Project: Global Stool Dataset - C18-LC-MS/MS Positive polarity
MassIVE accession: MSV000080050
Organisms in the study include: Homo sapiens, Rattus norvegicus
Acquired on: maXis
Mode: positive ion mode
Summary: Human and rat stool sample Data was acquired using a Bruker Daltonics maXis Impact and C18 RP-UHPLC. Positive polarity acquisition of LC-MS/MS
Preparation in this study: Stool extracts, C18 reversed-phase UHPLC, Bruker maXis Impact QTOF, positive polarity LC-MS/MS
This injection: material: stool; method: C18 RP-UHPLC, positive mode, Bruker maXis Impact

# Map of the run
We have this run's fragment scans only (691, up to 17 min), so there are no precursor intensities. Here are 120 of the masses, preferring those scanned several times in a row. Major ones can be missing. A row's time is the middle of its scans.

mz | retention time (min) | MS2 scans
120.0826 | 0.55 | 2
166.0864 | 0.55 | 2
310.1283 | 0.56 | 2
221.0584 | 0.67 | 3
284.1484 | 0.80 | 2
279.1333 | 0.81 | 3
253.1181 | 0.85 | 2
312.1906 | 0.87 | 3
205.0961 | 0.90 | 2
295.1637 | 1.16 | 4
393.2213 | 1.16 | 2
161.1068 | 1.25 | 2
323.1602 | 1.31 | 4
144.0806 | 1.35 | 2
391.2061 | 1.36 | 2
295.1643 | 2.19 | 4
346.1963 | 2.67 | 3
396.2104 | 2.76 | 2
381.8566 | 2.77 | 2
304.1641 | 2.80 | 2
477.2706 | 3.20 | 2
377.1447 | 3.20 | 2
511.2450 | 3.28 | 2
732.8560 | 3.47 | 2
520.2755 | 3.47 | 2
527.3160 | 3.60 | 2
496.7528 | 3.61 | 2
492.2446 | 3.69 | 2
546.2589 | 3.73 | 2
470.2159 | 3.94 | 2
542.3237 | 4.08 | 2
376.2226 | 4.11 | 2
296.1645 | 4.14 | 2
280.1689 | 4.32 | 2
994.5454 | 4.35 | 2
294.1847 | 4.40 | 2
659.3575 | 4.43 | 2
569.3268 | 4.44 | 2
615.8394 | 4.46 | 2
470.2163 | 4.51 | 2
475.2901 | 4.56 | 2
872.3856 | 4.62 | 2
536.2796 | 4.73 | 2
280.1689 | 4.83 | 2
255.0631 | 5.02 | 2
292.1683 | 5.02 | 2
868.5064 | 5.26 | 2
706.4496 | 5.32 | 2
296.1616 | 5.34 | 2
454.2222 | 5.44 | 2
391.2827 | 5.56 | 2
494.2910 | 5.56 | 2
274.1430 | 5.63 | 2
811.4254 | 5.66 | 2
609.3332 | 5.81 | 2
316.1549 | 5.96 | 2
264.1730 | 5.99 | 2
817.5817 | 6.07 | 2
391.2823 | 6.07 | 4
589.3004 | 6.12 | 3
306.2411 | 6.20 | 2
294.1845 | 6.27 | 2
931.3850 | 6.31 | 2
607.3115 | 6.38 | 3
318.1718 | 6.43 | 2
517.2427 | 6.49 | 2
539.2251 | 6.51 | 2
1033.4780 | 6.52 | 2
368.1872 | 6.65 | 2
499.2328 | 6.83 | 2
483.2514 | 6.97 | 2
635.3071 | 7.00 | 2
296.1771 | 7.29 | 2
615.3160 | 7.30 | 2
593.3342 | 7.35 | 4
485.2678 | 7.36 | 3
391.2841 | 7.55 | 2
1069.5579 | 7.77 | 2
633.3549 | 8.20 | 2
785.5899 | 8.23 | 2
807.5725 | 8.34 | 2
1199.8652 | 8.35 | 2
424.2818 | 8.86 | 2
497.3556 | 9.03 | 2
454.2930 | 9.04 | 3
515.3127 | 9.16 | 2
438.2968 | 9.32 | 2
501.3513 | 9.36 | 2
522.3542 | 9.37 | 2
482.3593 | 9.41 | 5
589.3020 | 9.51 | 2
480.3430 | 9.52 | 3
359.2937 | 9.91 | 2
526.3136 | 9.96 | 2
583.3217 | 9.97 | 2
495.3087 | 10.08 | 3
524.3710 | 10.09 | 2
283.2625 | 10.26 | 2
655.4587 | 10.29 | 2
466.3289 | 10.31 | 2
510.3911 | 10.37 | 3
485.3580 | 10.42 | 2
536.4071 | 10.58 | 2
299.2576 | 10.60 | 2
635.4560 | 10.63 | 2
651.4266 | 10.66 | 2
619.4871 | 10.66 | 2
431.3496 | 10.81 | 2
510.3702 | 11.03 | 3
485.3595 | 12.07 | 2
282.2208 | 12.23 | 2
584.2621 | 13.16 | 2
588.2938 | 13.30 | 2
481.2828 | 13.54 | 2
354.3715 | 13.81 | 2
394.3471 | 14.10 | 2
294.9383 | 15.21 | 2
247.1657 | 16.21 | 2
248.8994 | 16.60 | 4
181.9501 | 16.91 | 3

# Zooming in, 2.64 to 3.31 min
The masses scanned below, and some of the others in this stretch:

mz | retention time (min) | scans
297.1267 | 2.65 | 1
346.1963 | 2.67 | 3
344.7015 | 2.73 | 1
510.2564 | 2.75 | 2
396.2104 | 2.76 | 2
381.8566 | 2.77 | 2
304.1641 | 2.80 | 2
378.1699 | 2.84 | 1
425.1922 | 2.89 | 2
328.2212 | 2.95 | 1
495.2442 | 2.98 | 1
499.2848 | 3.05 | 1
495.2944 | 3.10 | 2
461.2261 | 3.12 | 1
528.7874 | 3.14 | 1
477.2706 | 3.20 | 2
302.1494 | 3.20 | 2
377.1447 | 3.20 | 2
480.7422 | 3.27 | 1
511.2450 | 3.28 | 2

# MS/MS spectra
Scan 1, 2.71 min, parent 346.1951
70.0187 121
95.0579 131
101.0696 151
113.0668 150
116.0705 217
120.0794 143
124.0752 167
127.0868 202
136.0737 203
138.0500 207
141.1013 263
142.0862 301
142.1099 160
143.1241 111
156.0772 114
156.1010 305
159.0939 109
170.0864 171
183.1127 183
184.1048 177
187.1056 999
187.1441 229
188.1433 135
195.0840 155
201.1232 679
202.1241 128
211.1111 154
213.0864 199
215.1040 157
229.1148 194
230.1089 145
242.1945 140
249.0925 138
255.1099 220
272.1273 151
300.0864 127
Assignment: Best ion formula, uncertain: C15H28N3O6+. This scan alone may not settle the call.
Annotated peaks: 101.0696 C4H9N2O+; 116.0705 C5H10NO2+; 120.0794 C8H10N+; 124.0752 C7H10NO+; 127.0868 C6H11N2O+; 141.1013 C7H13N2O+; 142.0862 C7H12NO2+; 156.1010 C8H14NO2+; 183.1127 C9H15N2O2+; 187.1441 C9H19N2O2+; 188.1433 C13H18N+; 201.1232 C9H17N2O3+; 213.0864 C9H13N2O4+; 215.1040 C12H13N3O+•; 255.1099 C12H17NO5+•
Chance of each structure for C15H27N3O6 [M+H]+: Val-Asp-Ile, CCC(C)C(NC(=O)C(CC(=O)O)NC(=O)C(N)C(C)C)C(=O)O, p=0.10; Asp-Val-Leu, CC(C)CC(NC(=O)C(NC(=O)C(N)CC(=O)O)C(C)C)C(=O)O, p=0.04; Leu-Asp-Val, CC(C)CC(N)C(=O)NC(CC(=O)O)C(=O)NC(C(=O)O)C(C)C, p=0.03; none of these, p=0.83

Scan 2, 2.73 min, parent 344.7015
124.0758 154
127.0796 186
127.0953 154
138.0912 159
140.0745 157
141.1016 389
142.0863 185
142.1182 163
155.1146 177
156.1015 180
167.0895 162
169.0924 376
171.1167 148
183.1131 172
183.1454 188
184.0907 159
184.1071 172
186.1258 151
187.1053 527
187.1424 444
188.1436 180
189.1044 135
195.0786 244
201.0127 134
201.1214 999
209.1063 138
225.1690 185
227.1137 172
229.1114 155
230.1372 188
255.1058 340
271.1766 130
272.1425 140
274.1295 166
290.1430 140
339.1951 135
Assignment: Small ions: 142.0863 C7H12NO2+, 138.0912 C8H12NO+, 124.0758 C7H10NO+. No formula scored well. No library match.

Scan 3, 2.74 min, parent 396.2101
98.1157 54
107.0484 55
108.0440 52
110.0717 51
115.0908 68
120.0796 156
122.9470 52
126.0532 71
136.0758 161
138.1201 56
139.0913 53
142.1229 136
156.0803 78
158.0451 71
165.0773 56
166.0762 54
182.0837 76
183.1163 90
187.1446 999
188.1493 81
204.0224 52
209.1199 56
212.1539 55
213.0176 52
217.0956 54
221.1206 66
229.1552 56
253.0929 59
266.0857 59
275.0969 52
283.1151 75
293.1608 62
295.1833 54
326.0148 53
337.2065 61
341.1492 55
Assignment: Best ion formula, uncertain: C19H30N3O6+. This scan alone may not settle the call.
Annotated peaks: 107.0484 C7H7O+; 108.0440 C6H6NO+; 110.0717 C5H8N3+; 120.0796 C8H10N+; 136.0758 C8H10NO+; 142.1229 C8H16NO+; 156.0803 C11H10N+; 158.0451 C6H8NO4+; 183.1163 C14H15+; 187.1446 C9H19N2O2+; 217.0956 C12H13N2O2+; 229.1552 C11H21N2O3+
Chance of each structure for C19H29N3O6 [M+H]+: Thr-Ile-Tyr, CCC(C)C(NC(=O)C(N)C(C)O)C(=O)NC(Cc1ccc(O)cc1)C(=O)O, p=0.05; Thr-Leu-Tyr, CC(C)CC(NC(=O)C(N)C(C)O)C(=O)NC(Cc1ccc(O)cc1)C(=O)O, p=0.05; none of these, p=0.90

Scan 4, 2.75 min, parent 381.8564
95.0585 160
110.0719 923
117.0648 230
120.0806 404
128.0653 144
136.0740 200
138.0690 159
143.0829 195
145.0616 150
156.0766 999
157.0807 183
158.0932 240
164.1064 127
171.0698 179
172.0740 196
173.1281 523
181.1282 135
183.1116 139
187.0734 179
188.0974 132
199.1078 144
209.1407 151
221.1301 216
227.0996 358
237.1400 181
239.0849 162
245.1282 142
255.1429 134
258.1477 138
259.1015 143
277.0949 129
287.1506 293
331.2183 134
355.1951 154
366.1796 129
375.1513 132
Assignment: Small ions: 120.0806 C8H10N+, 117.0648 C4H9N2O2+. Commonly read as 120.0806 (phenylalanine immonium), though other structures fit. No formula scored well. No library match.

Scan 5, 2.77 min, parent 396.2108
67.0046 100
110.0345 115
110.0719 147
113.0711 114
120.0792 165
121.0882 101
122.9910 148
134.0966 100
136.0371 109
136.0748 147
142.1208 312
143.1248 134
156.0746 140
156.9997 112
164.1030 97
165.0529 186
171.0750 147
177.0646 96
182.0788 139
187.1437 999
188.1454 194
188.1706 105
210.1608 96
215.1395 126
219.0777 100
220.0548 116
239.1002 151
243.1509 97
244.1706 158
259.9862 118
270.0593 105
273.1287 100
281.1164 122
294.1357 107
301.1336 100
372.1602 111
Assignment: Best ion formula, uncertain: C19H30N3O6+. This scan alone may not settle the call.
Annotated peaks: 110.0345 C4H4N3O+; 113.0711 C5H9N2O+; 120.0792 C8H10N+; 121.0882 C8H11N+•; 134.0966 C9H12N+; 136.0748 C8H10NO+; 156.9997 C5H3NO5+•; 164.1030 C5H14N3O3+; 171.0750 C7H11N2O3+; 177.0646 C9H9N2O2+; 187.1437 C9H19N2O2+; 215.1395 C10H19N2O3+; 220.0548 C6H10N3O6+; 239.1002 C11H15N2O4+; 281.1164 C18H17O3+; 294.1357 C18H18N2O2+•
Chance of each structure for C19H29N3O6 [M+H]+: Thr-Ile-Tyr, CCC(C)C(NC(=O)C(N)C(C)O)C(=O)NC(Cc1ccc(O)cc1)C(=O)O, p=0.05; Thr-Leu-Tyr, CC(C)CC(NC(=O)C(N)C(C)O)C(=O)NC(Cc1ccc(O)cc1)C(=O)O, p=0.05; none of these, p=0.90

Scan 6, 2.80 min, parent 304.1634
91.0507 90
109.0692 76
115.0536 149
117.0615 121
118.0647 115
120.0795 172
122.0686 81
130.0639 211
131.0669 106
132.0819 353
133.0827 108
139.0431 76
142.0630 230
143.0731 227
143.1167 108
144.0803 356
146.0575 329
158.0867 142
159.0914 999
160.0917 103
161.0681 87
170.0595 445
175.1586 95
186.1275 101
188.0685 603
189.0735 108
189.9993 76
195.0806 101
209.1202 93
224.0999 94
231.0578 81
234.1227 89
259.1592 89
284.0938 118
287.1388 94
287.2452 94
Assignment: C16H22N3O3+; most likely C16H21N3O3 as [M+H]+. No structure assigned. Likely class: Carboxylic acids and derivatives.
Annotated peaks: 91.0507 C2H7N2O2+; 115.0536 C9H7+; 118.0647 C8H8N+; 120.0795 C8H10N+; 130.0639 C9H8N+; 143.0731 C10H9N+•; 143.1167 C7H15N2O+; 144.0803 C10H10N+; 159.0914 C10H11N2+; 170.0595 C11H8NO+; 186.1275 C13H16N+; 188.0685 C11H10NO2+; 195.0806 C14H11O+; 234.1227 C12H16N3O2+ loss of C4H6O; 287.1388 C16H19N2O3+ loss of NH3
Chance of each structure for C16H21N3O3 [M+H]+: tryptophylvaline, CC(C)C(NC(=O)C(N)Cc1c[nH]c2ccccc12)C(=O)O, p=0.09; Val-trp, CC(C)C(N)C(=O)NC(Cc1c[nH]c2ccccc12)C(=O)O, p=0.06; 2-(2-aminopentanoylamino)-3-(1H-indol-3-yl)propanoic acid, CCCC(N)C(=O)NC(Cc1c[nH]c2ccccc12)C(=O)O, p=0.06; none of these, p=0.79

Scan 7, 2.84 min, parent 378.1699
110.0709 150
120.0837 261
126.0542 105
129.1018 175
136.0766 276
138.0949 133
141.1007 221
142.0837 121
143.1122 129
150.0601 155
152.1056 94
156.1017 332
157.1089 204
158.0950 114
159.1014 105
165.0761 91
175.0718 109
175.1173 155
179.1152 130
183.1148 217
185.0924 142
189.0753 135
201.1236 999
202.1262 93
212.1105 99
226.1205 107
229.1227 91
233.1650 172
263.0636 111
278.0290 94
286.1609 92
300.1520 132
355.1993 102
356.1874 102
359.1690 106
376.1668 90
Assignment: Small ions: 159.1014 C8H15O3+, 156.1017 C8H14NO2+. No formula scored well. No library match.

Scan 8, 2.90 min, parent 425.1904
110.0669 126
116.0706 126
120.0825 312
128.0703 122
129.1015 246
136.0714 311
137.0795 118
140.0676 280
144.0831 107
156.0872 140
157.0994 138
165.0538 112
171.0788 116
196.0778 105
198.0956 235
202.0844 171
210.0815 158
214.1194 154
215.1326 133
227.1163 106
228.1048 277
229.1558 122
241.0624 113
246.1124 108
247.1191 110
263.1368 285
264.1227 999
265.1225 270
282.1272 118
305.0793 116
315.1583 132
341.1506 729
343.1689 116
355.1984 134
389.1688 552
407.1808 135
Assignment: C20H29N2O8+; most likely C20H28N2O8 as [M+H]+. No structure assigned. Likely class: Carboxylic acids and derivatives. This scan alone may not settle the call.
Annotated peaks: 116.0706 C5H10NO2+; 128.0703 C6H10NO2+; 129.1015 C6H13N2O+; 137.0795 C5H13O4+; 157.0994 C12H13+; 165.0538 C9H9O3+; 171.0788 C12H11O+; 198.0956 C6H16NO6+; 202.0844 C12H12NO2+; 227.1163 C14H15N2O+; 246.1124 C14H16NO3+; 247.1191 C14H17NO3+•; 263.1368 C14H19N2O3+; 264.1227 C14H18NO4+; 265.1225 C18H17O2+; 315.1583 C19H23O4+; 355.1984 C18H29NO6+•; 389.1688 C20H25N2O6+ loss of 2 H2O; 407.1808 C20H27N2O7+ loss of H2O
Chance of each structure for C20H28N2O8 [M+H]+: O=C(CNC(Cc1ccccc1)C(=O)N1CCCC1C(=O)O)C(O)C(O)C(O)CO (in silico), p=0.17; O=C(O)C1CCCN1C(=O)C(Cc1ccccc1)NCC1(O)OC(CO)C(O)C1O (in silico), p=0.04; none of these, p=0.79

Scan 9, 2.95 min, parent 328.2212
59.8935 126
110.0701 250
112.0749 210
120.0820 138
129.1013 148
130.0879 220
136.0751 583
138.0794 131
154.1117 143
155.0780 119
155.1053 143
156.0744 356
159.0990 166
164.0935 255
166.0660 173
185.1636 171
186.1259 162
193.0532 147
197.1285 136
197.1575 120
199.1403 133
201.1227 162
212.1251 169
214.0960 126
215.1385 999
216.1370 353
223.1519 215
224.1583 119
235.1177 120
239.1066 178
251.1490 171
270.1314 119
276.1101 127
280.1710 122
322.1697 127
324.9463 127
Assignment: C16H30N3O4+; most likely C16H29N3O4 as [M+H]+. No structure assigned. This scan alone may not settle the call.
Annotated peaks: 110.0701 C5H8N3+; 112.0749 C6H10NO+; 129.1013 C6H13N2O+; 136.0751 C8H10NO+; 155.1053 C9H15O2+; 164.0935 C9H12N2O+•; 185.1636 C10H21N2O+; 186.1259 C13H16N+; 197.1285 C10H17N2O2+; 201.1227 C9H17N2O3+; 215.1385 C10H19N2O3+; 216.1370 C14H18NO+; 224.1583 C8H22N3O4+; 235.1177 C13H17NO3+•; 251.1490 C14H21NO3+•
Chance of each structure for C16H29N3O4 [M+H]+: Ile-Pro-Val, CCC(C)C(N)C(=O)N1CCCC1C(=O)NC(C(=O)O)C(C)C, p=0.35; Leu-Pro-Val, CC(C)CC(N)C(=O)N1CCCC1C(=O)NC(C(=O)O)C(C)C, p=0.04; none of these, p=0.61

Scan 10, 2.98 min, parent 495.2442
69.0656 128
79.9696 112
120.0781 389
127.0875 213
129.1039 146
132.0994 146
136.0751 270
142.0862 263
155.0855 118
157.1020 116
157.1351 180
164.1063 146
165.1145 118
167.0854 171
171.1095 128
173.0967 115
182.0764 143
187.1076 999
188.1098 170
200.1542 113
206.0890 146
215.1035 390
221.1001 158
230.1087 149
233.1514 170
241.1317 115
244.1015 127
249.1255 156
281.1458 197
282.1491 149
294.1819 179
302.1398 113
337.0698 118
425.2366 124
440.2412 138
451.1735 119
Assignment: C23H35N4O8+; most likely C23H34N4O8 as [M+H]+. No structure assigned. This scan alone may not settle the call.
Annotated peaks: 136.0751 C8H10NO+; 142.0862 C7H12NO2+; 155.0855 C12H11+; 164.1063 C10H14NO+; 165.1145 C10H15NO+•; 167.0854 C13H11+; 182.0764 C4H12N3O5+; 187.1076 C8H15N2O3+; 200.1542 C15H20+•; 215.1035 C12H13N3O+•; 221.1001 C9H17O6+; 230.1087 C18H14+•; 241.1317 C15H17N2O+; 244.1015 C7H18NO8+; 249.1255 C18H17O+; 282.1491 C18H20NO2+; 425.2366 C20H33N4O6+ loss of C3H2O2
Chance of each structure for C23H34N4O8 [M+H]+: CC(C)C(N)C(=O)NC(C(=O)NC(CCC(=O)O)C(=O)NC(Cc1ccccc1)C(=O)O)C(C)O (in silico), p=0.14; none of these, p=0.86

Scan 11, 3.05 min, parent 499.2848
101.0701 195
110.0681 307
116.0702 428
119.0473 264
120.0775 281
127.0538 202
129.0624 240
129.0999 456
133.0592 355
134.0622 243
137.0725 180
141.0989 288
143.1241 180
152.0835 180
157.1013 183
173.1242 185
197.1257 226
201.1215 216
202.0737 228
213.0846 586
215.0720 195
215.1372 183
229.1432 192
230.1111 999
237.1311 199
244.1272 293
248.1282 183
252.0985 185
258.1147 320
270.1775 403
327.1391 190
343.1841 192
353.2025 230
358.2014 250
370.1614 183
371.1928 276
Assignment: Small ions: 157.1013 C12H13+, 127.0538 C10H7+, 116.0702 C5H10NO2+, 101.0701 C4H9N2O+. No formula scored well. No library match.

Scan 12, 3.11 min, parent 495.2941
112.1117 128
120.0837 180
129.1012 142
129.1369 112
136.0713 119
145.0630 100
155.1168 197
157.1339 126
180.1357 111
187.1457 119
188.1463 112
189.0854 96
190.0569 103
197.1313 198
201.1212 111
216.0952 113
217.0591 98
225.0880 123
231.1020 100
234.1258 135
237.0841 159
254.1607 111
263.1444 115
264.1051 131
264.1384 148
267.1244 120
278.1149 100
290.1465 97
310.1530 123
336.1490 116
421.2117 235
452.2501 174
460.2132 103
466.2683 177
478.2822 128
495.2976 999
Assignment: C28H39N4O4+; most likely C28H38N4O4 as [M+H]+. No structure assigned. This scan alone may not settle the call.
Annotated peaks: 112.1117 C7H14N+; 129.1012 C6H13N2O+; 129.1369 C7H17N2+; 136.0713 C3H10N3O3+; 145.0630 C8H7N3+•; 155.1168 C8H15N2O+; 157.1339 C8H17N2O+; 180.1357 C9H16N4+•; 189.0854 C7H13N2O4+; 197.1313 C15H17+; 201.1212 C9H17N2O3+; 217.0591 C11H9N2O3+; 225.0880 C13H11N3O+•; 231.1020 C14H15O3+; 234.1258 C17H16N+; 254.1607 C13H22N2O3+•; 264.1384 C18H18NO+; 310.1530 C18H20N3O2+; 336.1490 C25H20O+•; 421.2117 C25H29N2O4+ loss of C3H10N2; 452.2501 C26H34N3O4+ loss of C2H5N; 466.2683 C27H36N3O4+ loss of CH3N; 495.2976 C28H39N4O4+ (precursor)
Chance of each structure for C28H38N4O4 [M+H]+: O=C1CC2NCCCNCCCCN(CCCN1)C(=O)CCc1ccc(O)c(c1)Oc1ccc2cc1 (in silico), p=0.10; none of these, p=0.90

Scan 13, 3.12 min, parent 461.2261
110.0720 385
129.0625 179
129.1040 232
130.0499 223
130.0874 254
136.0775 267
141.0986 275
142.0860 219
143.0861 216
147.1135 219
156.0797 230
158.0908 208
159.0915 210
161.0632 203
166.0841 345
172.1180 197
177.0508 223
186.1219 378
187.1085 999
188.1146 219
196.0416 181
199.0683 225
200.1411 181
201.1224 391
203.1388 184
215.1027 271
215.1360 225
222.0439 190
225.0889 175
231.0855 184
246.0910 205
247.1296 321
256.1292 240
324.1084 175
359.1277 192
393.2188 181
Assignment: Best ion formula, uncertain: C19H33N4O9+. This scan alone may not settle the call.
Annotated peaks: 130.0499 C5H8NO3+; 142.0860 C7H12NO2+; 156.0797 C11H10N+; 158.0908 C6H12N3O2+; 159.0915 C10H11N2+; 166.0841 C7H10N4O+•; 177.0508 C5H9N2O5+; 186.1219 C8H16N3O2+; 187.1085 C11H13N3+•; 201.1224 C9H17N2O3+; 203.1388 C9H19N2O3+; 215.1027 C9H15N2O4+; 247.1296 C10H19N2O5+; 256.1292 C11H18N3O4+; 393.2188 C17H33N2O8+ loss of C2N2O

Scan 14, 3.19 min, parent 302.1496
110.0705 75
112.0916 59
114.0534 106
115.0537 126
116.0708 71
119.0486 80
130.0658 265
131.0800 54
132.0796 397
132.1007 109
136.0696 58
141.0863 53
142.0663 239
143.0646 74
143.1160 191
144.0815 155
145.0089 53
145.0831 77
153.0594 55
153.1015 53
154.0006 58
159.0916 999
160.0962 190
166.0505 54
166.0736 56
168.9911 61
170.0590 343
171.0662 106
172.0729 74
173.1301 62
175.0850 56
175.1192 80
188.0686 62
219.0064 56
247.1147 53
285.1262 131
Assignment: [M+H]+ of C16H19N3O3: trp-pro, NC(Cc1c[nH]c2ccccc12)C(=O)N1CCCC1C(=O)O, or an isomer much like it. Likely class: Carboxylic acids and derivatives.
Annotated peaks: 110.0705 C5H8N3+; 114.0534 C5H8NO2+; 115.0537 C9H7+; 116.0708 C5H10NO2+; 119.0486 C8H7O+; 131.0800 C5H11N2O2+; 132.0796 C9H10N+; 132.1007 C6H14NO2+; 153.1015 C8H13N2O+; 159.0916 C10H11N2+; 170.0590 C11H8NO+; 171.0662 C11H9NO+•; 175.0850 C10H11N2O+; 188.0686 C11H10NO2+

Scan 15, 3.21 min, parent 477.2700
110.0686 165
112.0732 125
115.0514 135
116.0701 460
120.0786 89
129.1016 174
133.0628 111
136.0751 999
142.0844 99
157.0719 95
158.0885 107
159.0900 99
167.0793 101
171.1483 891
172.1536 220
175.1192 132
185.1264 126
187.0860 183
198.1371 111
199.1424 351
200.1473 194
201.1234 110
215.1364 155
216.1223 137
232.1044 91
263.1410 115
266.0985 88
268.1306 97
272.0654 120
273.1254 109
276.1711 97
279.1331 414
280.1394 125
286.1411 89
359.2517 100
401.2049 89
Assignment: Best ion formula, uncertain: C24H37N4O6+.
Annotated peaks: 116.0701 C5H10NO2+; 129.1016 C6H13N2O+; 133.0628 C7H7N3+•; 136.0751 C8H10NO+; 157.0719 C5H9N4O2+; 159.0900 C10H11N2+; 171.1483 C9H19N2O+; 185.1264 C9H17N2O2+; 187.0860 C11H11N2O+; 199.1424 C10H19N2O2+; 201.1234 C9H17N2O3+; 216.1223 C10H18NO4+; 272.0654 C15H12O5+•; 279.1331 C14H19N2O4+; 401.2049 C22H29N2O5+ loss of C2H8N2O
Chance of each structure for C24H36N4O6 [M+H]+: CC(C)C(N)C(=O)NC(C(=O)NC(Cc1ccc(O)cc1)C(=O)N1CCCC1C(=O)O)C(C)C (in silico), p=0.05; CCC(N)C(=O)NC(CC(C)C)C(=O)NC(Cc1ccc(O)cc1)C(=O)N1CCCC1C(=O)O (in silico), p=0.04; CCC(C)C(N)C(=O)NC(C)(C)C(=O)NC(Cc1ccc(O)cc1)C(=O)N1CCCC1C(=O)O (in silico), p=0.03; none of these, p=0.88

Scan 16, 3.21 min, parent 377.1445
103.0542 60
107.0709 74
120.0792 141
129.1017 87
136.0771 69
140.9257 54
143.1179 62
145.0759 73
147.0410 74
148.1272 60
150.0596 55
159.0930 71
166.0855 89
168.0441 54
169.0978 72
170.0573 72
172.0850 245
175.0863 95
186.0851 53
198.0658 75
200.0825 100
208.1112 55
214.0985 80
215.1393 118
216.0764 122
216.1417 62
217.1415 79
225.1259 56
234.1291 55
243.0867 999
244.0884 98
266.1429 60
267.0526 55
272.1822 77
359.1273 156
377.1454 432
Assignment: [M+H]+ of C17H20N4O6, probably Riboflavin, Cc1cc2nc3c(=O)[nH]c(=O)nc-3n(CC(O)C(O)C(O)CO)c2cc1C. Likely class: Pteridines and derivatives.
Annotated peaks: 103.0542 C8H7+; 107.0709 C4H11O3+; 120.0792 C8H10N+; 129.1017 C6H13N2O+; 143.1179 C7H15N2O+; 145.0759 C9H9N2+; 166.0855 C9H12NO2+; 168.0441 C11H6NO+; 175.0863 C10H11N2O+; 198.0658 C11H8N3O+; 200.0825 C13H12O2+•; 208.1112 C15H14N+; 216.0764 C11H10N3O2+; 377.1454 C17H21N4O6+ (precursor)
Chance of each structure for C17H20N4O6 [M+H]+: Riboflavin, Cc1cc2nc3c(=O)[nH]c(=O)nc-3n(CC(O)C(O)C(O)CO)c2cc1C, p=0.78; Cc1cc2nc3[nH]c(=O)n(CC(O)C(O)C(O)CO)c(=O)c3nc2cc1C, p=0.05; Cc1cc2nc(-c3nnco3)c(=O)n(CC(O)C(O)C(O)CO)c2cc1C, p=0.04; Cc1cccc2c1nc1c(=O)n(C)c(=O)nc-1n2CC(O)C(O)C(O)CO, p=0.03; none of these, p=0.10

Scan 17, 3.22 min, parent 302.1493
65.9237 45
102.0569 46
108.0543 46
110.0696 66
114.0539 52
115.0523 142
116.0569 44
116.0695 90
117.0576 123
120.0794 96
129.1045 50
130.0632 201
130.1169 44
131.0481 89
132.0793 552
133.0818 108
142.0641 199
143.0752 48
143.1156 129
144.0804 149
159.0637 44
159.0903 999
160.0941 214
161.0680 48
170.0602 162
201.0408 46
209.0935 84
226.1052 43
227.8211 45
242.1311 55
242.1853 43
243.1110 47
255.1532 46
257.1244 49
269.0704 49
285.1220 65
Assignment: Likely trp-pro, NC(Cc1c[nH]c2ccccc12)C(=O)N1CCCC1C(=O)O or a close isomer (C16H19N3O3, [M+H]+). Likely class: Carboxylic acids and derivatives.
Annotated peaks: 108.0543 C5H6N3+; 114.0539 C5H8NO2+; 116.0695 C5H10NO2+; 117.0576 C8H7N+•; 120.0794 C8H10N+; 131.0481 C9H7O+; 132.0793 C9H10N+; 142.0641 C10H8N+; 144.0804 C10H10N+; 159.0903 C10H11N2+; 170.0602 C11H8NO+; 243.1110 C14H15N2O2+ loss of C2H5NO; 285.1220 C16H17N2O3+ loss of NH3

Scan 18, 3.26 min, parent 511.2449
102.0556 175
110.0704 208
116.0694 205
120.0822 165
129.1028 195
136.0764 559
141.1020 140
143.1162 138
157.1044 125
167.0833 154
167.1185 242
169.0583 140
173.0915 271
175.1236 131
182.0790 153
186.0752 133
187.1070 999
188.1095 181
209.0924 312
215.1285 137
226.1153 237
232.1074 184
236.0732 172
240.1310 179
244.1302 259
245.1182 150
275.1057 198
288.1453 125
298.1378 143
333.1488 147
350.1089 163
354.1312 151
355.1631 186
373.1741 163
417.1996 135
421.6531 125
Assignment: Small ions: 129.1028 C6H13N2O+, 116.0694 C5H10NO2+, 110.0704 C5H8N3+, 102.0556 C4H8NO2+. Commonly read as 110.0704 (histidine immonium), though other structures fit. No formula scored well. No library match.

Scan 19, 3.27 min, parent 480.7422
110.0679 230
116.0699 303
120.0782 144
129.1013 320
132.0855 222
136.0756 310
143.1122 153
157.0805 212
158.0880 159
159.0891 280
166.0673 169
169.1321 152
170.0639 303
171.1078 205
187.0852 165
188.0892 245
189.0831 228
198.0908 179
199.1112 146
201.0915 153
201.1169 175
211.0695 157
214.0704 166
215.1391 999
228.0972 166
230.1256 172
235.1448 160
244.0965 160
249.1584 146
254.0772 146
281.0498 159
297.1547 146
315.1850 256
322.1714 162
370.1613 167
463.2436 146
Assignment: Small ions: 136.0756 C8H10NO+, 116.0699 C5H10NO2+. Commonly read as 136.0756 (tyrosine immonium), though other structures fit. No formula scored well. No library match.

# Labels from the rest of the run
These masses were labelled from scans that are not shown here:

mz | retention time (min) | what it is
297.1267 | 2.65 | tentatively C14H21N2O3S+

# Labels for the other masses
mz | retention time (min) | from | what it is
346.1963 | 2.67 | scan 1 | tentatively C15H28N3O6+
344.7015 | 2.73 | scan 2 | not assigned
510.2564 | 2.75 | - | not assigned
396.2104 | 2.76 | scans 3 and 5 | tentatively C19H30N3O6+
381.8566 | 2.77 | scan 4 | not assigned
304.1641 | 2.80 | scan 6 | probably C16H21N3O3 [M+H]+
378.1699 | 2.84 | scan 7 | not assigned
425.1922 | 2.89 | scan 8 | probably C20H28N2O8 [M+H]+
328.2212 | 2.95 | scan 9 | probably C16H29N3O4 [M+H]+
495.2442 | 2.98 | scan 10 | probably C23H34N4O8 [M+H]+
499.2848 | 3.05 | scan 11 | not assigned
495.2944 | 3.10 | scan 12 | probably C28H38N4O4 [M+H]+
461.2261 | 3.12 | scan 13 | tentatively C19H33N4O9+
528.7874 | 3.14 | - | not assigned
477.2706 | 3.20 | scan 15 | tentatively C24H37N4O6+
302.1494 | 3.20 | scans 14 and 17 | trp-pro or an isomer, C16H19N3O3 [M+H]+
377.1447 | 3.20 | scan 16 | likely Riboflavin, C17H20N4O6 [M+H]+
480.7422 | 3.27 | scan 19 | not assigned
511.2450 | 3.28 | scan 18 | not assigned